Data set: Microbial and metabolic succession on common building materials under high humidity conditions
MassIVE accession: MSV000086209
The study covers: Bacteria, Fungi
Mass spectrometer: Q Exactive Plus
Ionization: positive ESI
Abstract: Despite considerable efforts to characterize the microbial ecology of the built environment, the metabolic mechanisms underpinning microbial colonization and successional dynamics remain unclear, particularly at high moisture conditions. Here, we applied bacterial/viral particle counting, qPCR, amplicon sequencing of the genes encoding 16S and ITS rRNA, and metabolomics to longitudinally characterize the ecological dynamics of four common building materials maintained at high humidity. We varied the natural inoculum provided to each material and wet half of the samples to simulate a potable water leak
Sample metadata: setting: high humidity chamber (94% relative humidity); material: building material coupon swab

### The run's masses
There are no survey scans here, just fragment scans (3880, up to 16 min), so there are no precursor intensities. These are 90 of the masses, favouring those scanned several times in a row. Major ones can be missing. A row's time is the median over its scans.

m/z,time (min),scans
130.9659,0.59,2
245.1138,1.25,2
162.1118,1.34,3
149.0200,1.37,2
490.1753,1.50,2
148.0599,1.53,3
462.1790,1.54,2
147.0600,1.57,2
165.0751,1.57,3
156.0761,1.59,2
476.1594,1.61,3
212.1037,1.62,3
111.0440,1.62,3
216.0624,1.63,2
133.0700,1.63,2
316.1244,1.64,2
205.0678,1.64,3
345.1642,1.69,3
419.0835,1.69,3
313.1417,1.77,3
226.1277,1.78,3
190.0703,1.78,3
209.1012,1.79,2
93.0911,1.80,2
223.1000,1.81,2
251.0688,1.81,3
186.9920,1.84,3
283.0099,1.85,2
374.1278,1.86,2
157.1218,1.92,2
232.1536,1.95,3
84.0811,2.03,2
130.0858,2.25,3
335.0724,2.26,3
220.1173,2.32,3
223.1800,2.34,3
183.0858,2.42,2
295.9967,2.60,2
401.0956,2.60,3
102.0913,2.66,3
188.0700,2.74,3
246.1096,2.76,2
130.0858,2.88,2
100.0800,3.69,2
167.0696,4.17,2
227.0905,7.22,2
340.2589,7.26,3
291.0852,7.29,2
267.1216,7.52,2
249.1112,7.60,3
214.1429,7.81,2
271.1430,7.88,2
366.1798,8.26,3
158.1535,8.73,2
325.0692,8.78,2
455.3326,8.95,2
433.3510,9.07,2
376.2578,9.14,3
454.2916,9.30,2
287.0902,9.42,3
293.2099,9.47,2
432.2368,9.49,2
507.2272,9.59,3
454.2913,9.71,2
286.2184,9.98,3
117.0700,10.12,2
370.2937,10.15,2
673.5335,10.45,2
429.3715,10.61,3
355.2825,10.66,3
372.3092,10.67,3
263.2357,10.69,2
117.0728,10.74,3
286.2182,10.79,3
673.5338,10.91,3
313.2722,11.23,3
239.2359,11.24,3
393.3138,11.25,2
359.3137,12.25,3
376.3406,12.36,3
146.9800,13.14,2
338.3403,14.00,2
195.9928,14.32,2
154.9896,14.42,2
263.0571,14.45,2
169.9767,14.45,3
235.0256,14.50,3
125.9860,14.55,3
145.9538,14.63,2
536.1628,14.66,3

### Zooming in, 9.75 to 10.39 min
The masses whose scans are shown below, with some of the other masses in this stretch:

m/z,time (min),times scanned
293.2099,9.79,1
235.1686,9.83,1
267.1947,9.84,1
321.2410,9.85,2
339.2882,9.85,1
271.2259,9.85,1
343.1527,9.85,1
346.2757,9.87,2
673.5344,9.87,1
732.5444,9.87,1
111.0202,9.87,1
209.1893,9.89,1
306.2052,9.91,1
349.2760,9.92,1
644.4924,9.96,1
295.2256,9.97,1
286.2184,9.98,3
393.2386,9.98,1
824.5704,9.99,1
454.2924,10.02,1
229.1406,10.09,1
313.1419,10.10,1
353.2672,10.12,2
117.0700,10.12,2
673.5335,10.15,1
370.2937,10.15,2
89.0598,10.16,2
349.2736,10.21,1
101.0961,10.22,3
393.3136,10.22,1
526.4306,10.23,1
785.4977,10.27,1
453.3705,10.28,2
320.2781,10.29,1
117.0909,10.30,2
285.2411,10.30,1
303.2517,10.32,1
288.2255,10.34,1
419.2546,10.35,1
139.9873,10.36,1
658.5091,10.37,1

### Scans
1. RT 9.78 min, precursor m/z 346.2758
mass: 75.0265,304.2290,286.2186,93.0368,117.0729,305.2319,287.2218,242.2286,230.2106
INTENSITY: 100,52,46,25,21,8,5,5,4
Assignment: Mass differences fit C3H6 to 304.2290. Ranked ion formulas (unconfirmed): C19H40NO2S+ 0.16.

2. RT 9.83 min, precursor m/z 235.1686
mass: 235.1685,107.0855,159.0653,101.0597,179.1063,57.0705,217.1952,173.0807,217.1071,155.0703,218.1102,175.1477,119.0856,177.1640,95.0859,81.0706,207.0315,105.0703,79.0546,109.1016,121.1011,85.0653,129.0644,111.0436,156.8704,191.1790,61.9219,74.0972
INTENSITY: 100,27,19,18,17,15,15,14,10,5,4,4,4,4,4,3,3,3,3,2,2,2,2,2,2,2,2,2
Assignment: Ion C15H23O2+, likely [M+H]+ of C15H22O2; structure open.
Structure candidates for C15H22O2 [M+H]+, most likely first:
  3,5-Ditert-butyl-4-hydroxybenzaldehyde, CC(C)(C)c1cc(C=O)cc(C(C)(C)C)c1O, p=30%
  3,5-Di-tert-butylsalicylaldehyde, CC(C)(C)c1cc(C=O)c(O)c(C(C)(C)C)c1, p=7%
  not listed, p=63%
Peak assignments:
  57.0705 = C4H9+
  79.0546 = C6H7+
  81.0706 = C6H9+
  85.0653 = C5H9O+
  95.0859 = C7H11+
  101.0597 = C5H9O2+
  105.0703 = C8H9+
  107.0855 = C8H11+
  109.1016 = C8H13+
  111.0436 = C6H7O2+
  119.0856 = C9H11+
  121.1011 = C9H13+
  175.1477 = C13H19+
  177.1640 = C13H21+
  179.1063 = C11H15O2+
  191.1790 = C14H23+
  235.1685 = C15H23O2+ precursor

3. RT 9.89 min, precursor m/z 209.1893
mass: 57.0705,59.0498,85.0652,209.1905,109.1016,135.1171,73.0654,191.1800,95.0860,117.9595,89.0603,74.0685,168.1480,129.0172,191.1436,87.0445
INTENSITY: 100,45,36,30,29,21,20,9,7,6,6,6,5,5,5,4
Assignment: The ion is C14H25O+.
Peak assignments:
  57.0705 = C4H9+
  59.0498 = C3H7O+
  73.0654 = C4H9O+
  85.0652 = C5H9O+
  95.0860 = C7H11+
  109.1016 = C8H13+
  135.1171 = C10H15+
  191.1800 = C14H23+
  209.1905 = C14H25O+ precursor

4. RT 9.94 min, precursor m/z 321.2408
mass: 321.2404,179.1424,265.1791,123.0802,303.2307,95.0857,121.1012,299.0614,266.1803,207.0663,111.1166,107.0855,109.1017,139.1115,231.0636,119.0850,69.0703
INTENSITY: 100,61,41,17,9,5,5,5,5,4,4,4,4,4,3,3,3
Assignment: The ion is C20H33O3+.
Peak assignments:
  69.0703 = C5H9+
  95.0857 = C7H11+
  107.0855 = C8H11+
  109.1017 = C8H13+
  111.1166 = C8H15+
  119.0850 = C9H11+
  121.1012 = C9H13+
  123.0802 = C8H11O+
  139.1115 = C9H15O+
  179.1424 = C12H19O+
  265.1791 = C16H25O3+
  303.2307 = C20H31O2+
  321.2404 = C20H33O3+ precursor

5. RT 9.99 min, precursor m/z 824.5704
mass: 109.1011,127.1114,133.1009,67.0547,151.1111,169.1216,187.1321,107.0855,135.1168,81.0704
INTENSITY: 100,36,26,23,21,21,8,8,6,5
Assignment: By mass alone: 135.1168 C10H15+, 133.1009 C10H13+, 127.1114 C8H15O+, 109.1011 C8H13+, 107.0855 C8H11+, 67.0547 C5H7+.

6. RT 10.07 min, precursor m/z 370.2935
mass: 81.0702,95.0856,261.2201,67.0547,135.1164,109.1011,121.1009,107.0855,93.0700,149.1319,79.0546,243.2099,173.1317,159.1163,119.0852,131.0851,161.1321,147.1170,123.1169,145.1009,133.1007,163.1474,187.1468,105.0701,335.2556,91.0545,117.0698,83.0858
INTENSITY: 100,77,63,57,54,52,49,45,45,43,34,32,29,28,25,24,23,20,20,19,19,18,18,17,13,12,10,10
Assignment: Level 3: C21H36O4 | [M+NH4]+ | MG 18:3 or isomer.
Peak assignments:
  79.0546 = C6H7+
  81.0702 = C6H9+
  83.0858 = C6H11+
  91.0545 = C7H7+
  93.0700 = C7H9+
  95.0856 = C7H11+
  105.0701 = C8H9+
  107.0855 = C8H11+
  109.1011 = C8H13+
  117.0698 = C9H9+
  119.0852 = C9H11+
  121.1009 = C9H13+
  123.1169 = C9H15+
  131.0851 = C10H11+
  133.1007 = C10H13+
  135.1164 = C10H15+
  145.1009 = C11H13+
  147.1170 = C11H15+
  149.1319 = C11H17+
  159.1163 = C12H15+
  161.1321 = C12H17+
  163.1474 = C12H19+
  173.1317 = C13H17+
  243.2099 = C18H27+
  261.2201 = C18H29O+

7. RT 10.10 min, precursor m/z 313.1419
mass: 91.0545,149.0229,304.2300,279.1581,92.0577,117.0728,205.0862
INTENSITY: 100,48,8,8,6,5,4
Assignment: Benzyl butyl phthalate, CCCCOC(=O)c1ccccc1C(=O)OCc1ccccc1 or a close isomer (C19H20O4, [M+H]+). Class: Benzene and substituted derivatives.
Structure candidates for C19H20O4 [M+H]+, most likely first:
  Benzyl butyl phthalate, CCCCOC(=O)c1ccccc1C(=O)OCc1ccccc1, p=47%
  not listed, p=53%
Peak assignments:
  91.0545 = C7H7+
  149.0229 = C8H5O3+
  205.0862 = C12H13O3+

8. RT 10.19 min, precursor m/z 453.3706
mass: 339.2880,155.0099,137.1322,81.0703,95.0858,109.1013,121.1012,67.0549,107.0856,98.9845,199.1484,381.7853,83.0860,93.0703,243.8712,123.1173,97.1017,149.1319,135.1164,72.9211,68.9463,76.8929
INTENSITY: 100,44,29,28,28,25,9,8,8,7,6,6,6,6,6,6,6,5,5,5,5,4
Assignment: By mass alone: 149.1319 C11H17+, 137.1322 C10H17+, 135.1164 C10H15+, 123.1173 C9H15+, 121.1012 C9H13+, 109.1013 C8H13+, 107.0856 C8H11+, 97.1017 C7H13+, 95.0858 C7H11+, 93.0703 C7H9+, 83.0860 C6H11+, 81.0703 C6H9+, 67.0549 C5H7+.

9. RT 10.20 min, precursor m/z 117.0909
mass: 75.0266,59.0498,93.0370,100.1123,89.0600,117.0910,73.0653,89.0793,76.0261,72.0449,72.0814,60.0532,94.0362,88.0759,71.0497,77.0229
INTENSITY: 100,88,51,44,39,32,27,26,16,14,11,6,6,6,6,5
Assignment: The ion is C6H13O2+. Some main peaks are unassigned, so the spectrum may be mixed.

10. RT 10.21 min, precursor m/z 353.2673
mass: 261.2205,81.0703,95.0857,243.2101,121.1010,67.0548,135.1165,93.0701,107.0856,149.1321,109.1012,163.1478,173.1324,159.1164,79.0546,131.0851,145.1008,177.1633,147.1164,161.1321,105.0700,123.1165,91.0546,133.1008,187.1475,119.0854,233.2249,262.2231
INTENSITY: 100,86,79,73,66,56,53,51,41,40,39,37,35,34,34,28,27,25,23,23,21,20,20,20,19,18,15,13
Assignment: Elutes with scan 6, and together they fit one molecule, C21H36O4, as [M+NH4]+ there and [M+H]+ here. [M+H]+ of MG 18:3, C21H36O4.
Peak assignments:
  67.0548 = C5H7+
  79.0546 = C6H7+
  81.0703 = C6H9+
  91.0546 = C7H7+
  93.0701 = C7H9+
  95.0857 = C7H11+
  105.0700 = C8H9+
  107.0856 = C8H11+
  109.1012 = C8H13+
  119.0854 = C9H11+
  121.1010 = C9H13+
  123.1165 = C9H15+
  131.0851 = C10H11+
  133.1008 = C10H13+
  135.1165 = C10H15+
  145.1008 = C11H13+
  147.1164 = C11H15+
  149.1321 = C11H17+
  159.1164 = C12H15+
  161.1321 = C12H17+
  163.1478 = C12H19+
  173.1324 = C13H17+
  177.1633 = C13H21+
  187.1475 = C14H19+
  243.2101 = C18H27+
  261.2205 = C18H29O+

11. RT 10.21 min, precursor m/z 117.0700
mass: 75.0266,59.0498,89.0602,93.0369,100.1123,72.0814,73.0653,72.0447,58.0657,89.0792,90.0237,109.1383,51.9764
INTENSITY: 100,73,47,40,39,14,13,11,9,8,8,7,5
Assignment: Ion formula probably C9H9+. Another ion of the same compound would help confirm this. Some main peaks are unassigned, so the spectrum may be mixed.

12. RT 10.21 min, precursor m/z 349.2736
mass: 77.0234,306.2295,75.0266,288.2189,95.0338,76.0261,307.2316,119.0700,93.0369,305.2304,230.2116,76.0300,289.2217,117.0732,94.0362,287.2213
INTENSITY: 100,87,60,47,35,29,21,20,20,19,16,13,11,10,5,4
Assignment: By mass alone: 119.0700 C5H11O3+, 77.0234 C2H5O3+.

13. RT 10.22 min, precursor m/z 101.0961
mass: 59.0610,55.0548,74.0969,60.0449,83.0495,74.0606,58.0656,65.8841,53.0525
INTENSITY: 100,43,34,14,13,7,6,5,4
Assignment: Ion C6H13O+, likely [M+H]+ of C6H12O; structure open. Some main peaks are unassigned, so the spectrum may be mixed.

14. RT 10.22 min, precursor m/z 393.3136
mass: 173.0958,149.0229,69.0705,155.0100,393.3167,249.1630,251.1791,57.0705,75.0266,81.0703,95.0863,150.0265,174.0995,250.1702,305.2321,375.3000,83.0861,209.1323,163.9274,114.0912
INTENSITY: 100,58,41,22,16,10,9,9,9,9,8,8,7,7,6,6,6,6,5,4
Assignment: The ion is C28H41O+. A better scan would help confirm this.
Peak assignments:
  57.0705 = C4H9+
  69.0705 = C5H9+
  81.0703 = C6H9+
  83.0861 = C6H11+
  95.0863 = C7H11+
  173.0958 = C12H13O+
  209.1323 = C16H17+
  249.1630 = C19H21+
  251.1791 = C19H23+
  393.3167 = C28H41O+ precursor

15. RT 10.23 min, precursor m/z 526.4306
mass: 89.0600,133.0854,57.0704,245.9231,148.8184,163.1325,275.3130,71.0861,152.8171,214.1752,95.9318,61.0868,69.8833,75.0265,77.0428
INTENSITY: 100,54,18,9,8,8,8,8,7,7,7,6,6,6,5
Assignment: Tentatively CCCCCCCCCCCCCOCCOCCOCCOCCOCCOCCOCCO or a related isomer (C27H56O8, [M+NH4]+).
Peak assignments:
  57.0704 = C4H9+
  71.0861 = C5H11+
  163.1325 = C8H19O3+

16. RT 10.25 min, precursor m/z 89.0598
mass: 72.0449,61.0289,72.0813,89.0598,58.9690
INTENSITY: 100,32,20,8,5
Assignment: The ion is C4H9O2+. A better scan would help confirm this. Some main peaks are unassigned, so the spectrum may be mixed.

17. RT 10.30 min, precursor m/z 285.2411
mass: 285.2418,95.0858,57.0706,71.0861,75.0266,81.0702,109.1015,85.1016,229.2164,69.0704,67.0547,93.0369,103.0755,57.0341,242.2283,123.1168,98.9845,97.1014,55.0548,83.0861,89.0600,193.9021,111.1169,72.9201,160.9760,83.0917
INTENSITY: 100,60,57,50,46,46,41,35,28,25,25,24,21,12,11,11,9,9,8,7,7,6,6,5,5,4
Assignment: The ion is C17H33O3+. Class: Glycerolipids.
Peak assignments:
  55.0548 = C4H7+
  57.0341 = C3H5O+
  57.0706 = C4H9+
  67.0547 = C5H7+
  69.0704 = C5H9+
  71.0861 = C5H11+
  81.0702 = C6H9+
  83.0861 = C6H11+
  85.1016 = C6H13+
  95.0858 = C7H11+
  97.1014 = C7H13+
  103.0755 = C5H11O2+
  109.1015 = C8H13+
  111.1169 = C8H15+
  123.1168 = C9H15+
  229.2164 = C14H29O2+
  285.2418 = C17H33O3+ precursor

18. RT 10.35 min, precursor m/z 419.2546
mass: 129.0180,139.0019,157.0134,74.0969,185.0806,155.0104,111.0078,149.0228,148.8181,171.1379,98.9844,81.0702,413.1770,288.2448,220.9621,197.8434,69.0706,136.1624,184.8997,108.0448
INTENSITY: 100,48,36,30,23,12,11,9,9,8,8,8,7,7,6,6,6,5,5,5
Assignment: The ion is C26H36NaO3+. Another ion of the same compound would help confirm this. Some main peaks are unassigned, so the spectrum may be mixed.

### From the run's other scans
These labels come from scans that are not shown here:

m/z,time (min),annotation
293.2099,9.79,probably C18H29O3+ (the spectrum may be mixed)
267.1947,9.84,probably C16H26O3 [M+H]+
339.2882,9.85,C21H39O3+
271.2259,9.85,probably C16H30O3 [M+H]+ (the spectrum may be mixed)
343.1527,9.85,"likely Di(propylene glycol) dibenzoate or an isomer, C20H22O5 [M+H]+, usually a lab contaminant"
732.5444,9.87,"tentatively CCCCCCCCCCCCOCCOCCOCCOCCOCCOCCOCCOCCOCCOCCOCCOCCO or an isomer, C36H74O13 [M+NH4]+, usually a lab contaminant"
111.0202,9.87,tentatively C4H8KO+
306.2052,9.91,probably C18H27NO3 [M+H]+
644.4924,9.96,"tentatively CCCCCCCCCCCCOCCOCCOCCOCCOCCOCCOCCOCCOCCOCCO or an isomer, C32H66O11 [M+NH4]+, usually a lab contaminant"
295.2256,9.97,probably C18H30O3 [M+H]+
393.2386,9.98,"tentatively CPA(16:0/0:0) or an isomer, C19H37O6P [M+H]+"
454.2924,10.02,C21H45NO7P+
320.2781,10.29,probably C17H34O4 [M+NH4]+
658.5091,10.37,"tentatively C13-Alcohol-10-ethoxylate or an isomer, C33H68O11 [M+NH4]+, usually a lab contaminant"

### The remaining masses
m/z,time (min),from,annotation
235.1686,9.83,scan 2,probably C15H22O2 [M+H]+
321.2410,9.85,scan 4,C20H33O3+
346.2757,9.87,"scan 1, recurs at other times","unknown (perhaps background, or a peak's tail)"
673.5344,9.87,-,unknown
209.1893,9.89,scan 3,C14H25O+
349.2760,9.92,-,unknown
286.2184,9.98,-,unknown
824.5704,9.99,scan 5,unknown
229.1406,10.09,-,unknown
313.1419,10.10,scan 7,"Benzyl butyl phthalate or an isomer, C19H20O4 [M+H]+, usually a lab contaminant"
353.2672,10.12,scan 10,"MG 18:3, C21H36O4 [M+H]+"
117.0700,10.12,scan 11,tentatively C9H9+ (the spectrum may be mixed)
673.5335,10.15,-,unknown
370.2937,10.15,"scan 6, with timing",probably [M+NH4]+ of the molecule that gives 353.2672 (MG 18:3)
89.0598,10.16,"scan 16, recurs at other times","probably C4H9O2+ (the spectrum may be mixed) (perhaps background, or a peak's tail)"
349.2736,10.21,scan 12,unknown
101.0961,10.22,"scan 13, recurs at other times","probably C6H12O [M+H]+ (the spectrum may be mixed) (perhaps background, or a peak's tail)"
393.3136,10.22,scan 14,probably C28H41O+
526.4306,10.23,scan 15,"tentatively CCCCCCCCCCCCCOCCOCCOCCOCCOCCOCCOCCO or an isomer, C27H56O8 [M+NH4]+, usually a lab contaminant"
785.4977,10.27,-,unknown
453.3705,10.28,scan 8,unknown
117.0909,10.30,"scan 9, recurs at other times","probably C6H13O2+ (the spectrum may be mixed) (perhaps background, or a peak's tail)"
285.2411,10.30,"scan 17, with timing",probably [M+H-H2O]+ of the molecule that gives 320.2781 (C17H34O4)
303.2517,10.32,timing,probably [M+H]+ of the molecule that gives 320.2781 (C17H34O4)
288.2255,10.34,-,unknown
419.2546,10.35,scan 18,probably C26H36NaO3+ (the spectrum may be mixed)
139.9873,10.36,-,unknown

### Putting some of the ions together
- At 10.12 min, 2 masses probably come from one molecule, MG 18:3 (C21H36O4): 353.2672 [M+H]+ and 370.2937 [M+NH4]+.
- At 10.29 min, 3 masses probably come from one molecule, C17H34O4: 320.2781 [M+NH4]+, 303.2517 [M+H]+ and 285.2411 [M+H-H2O]+.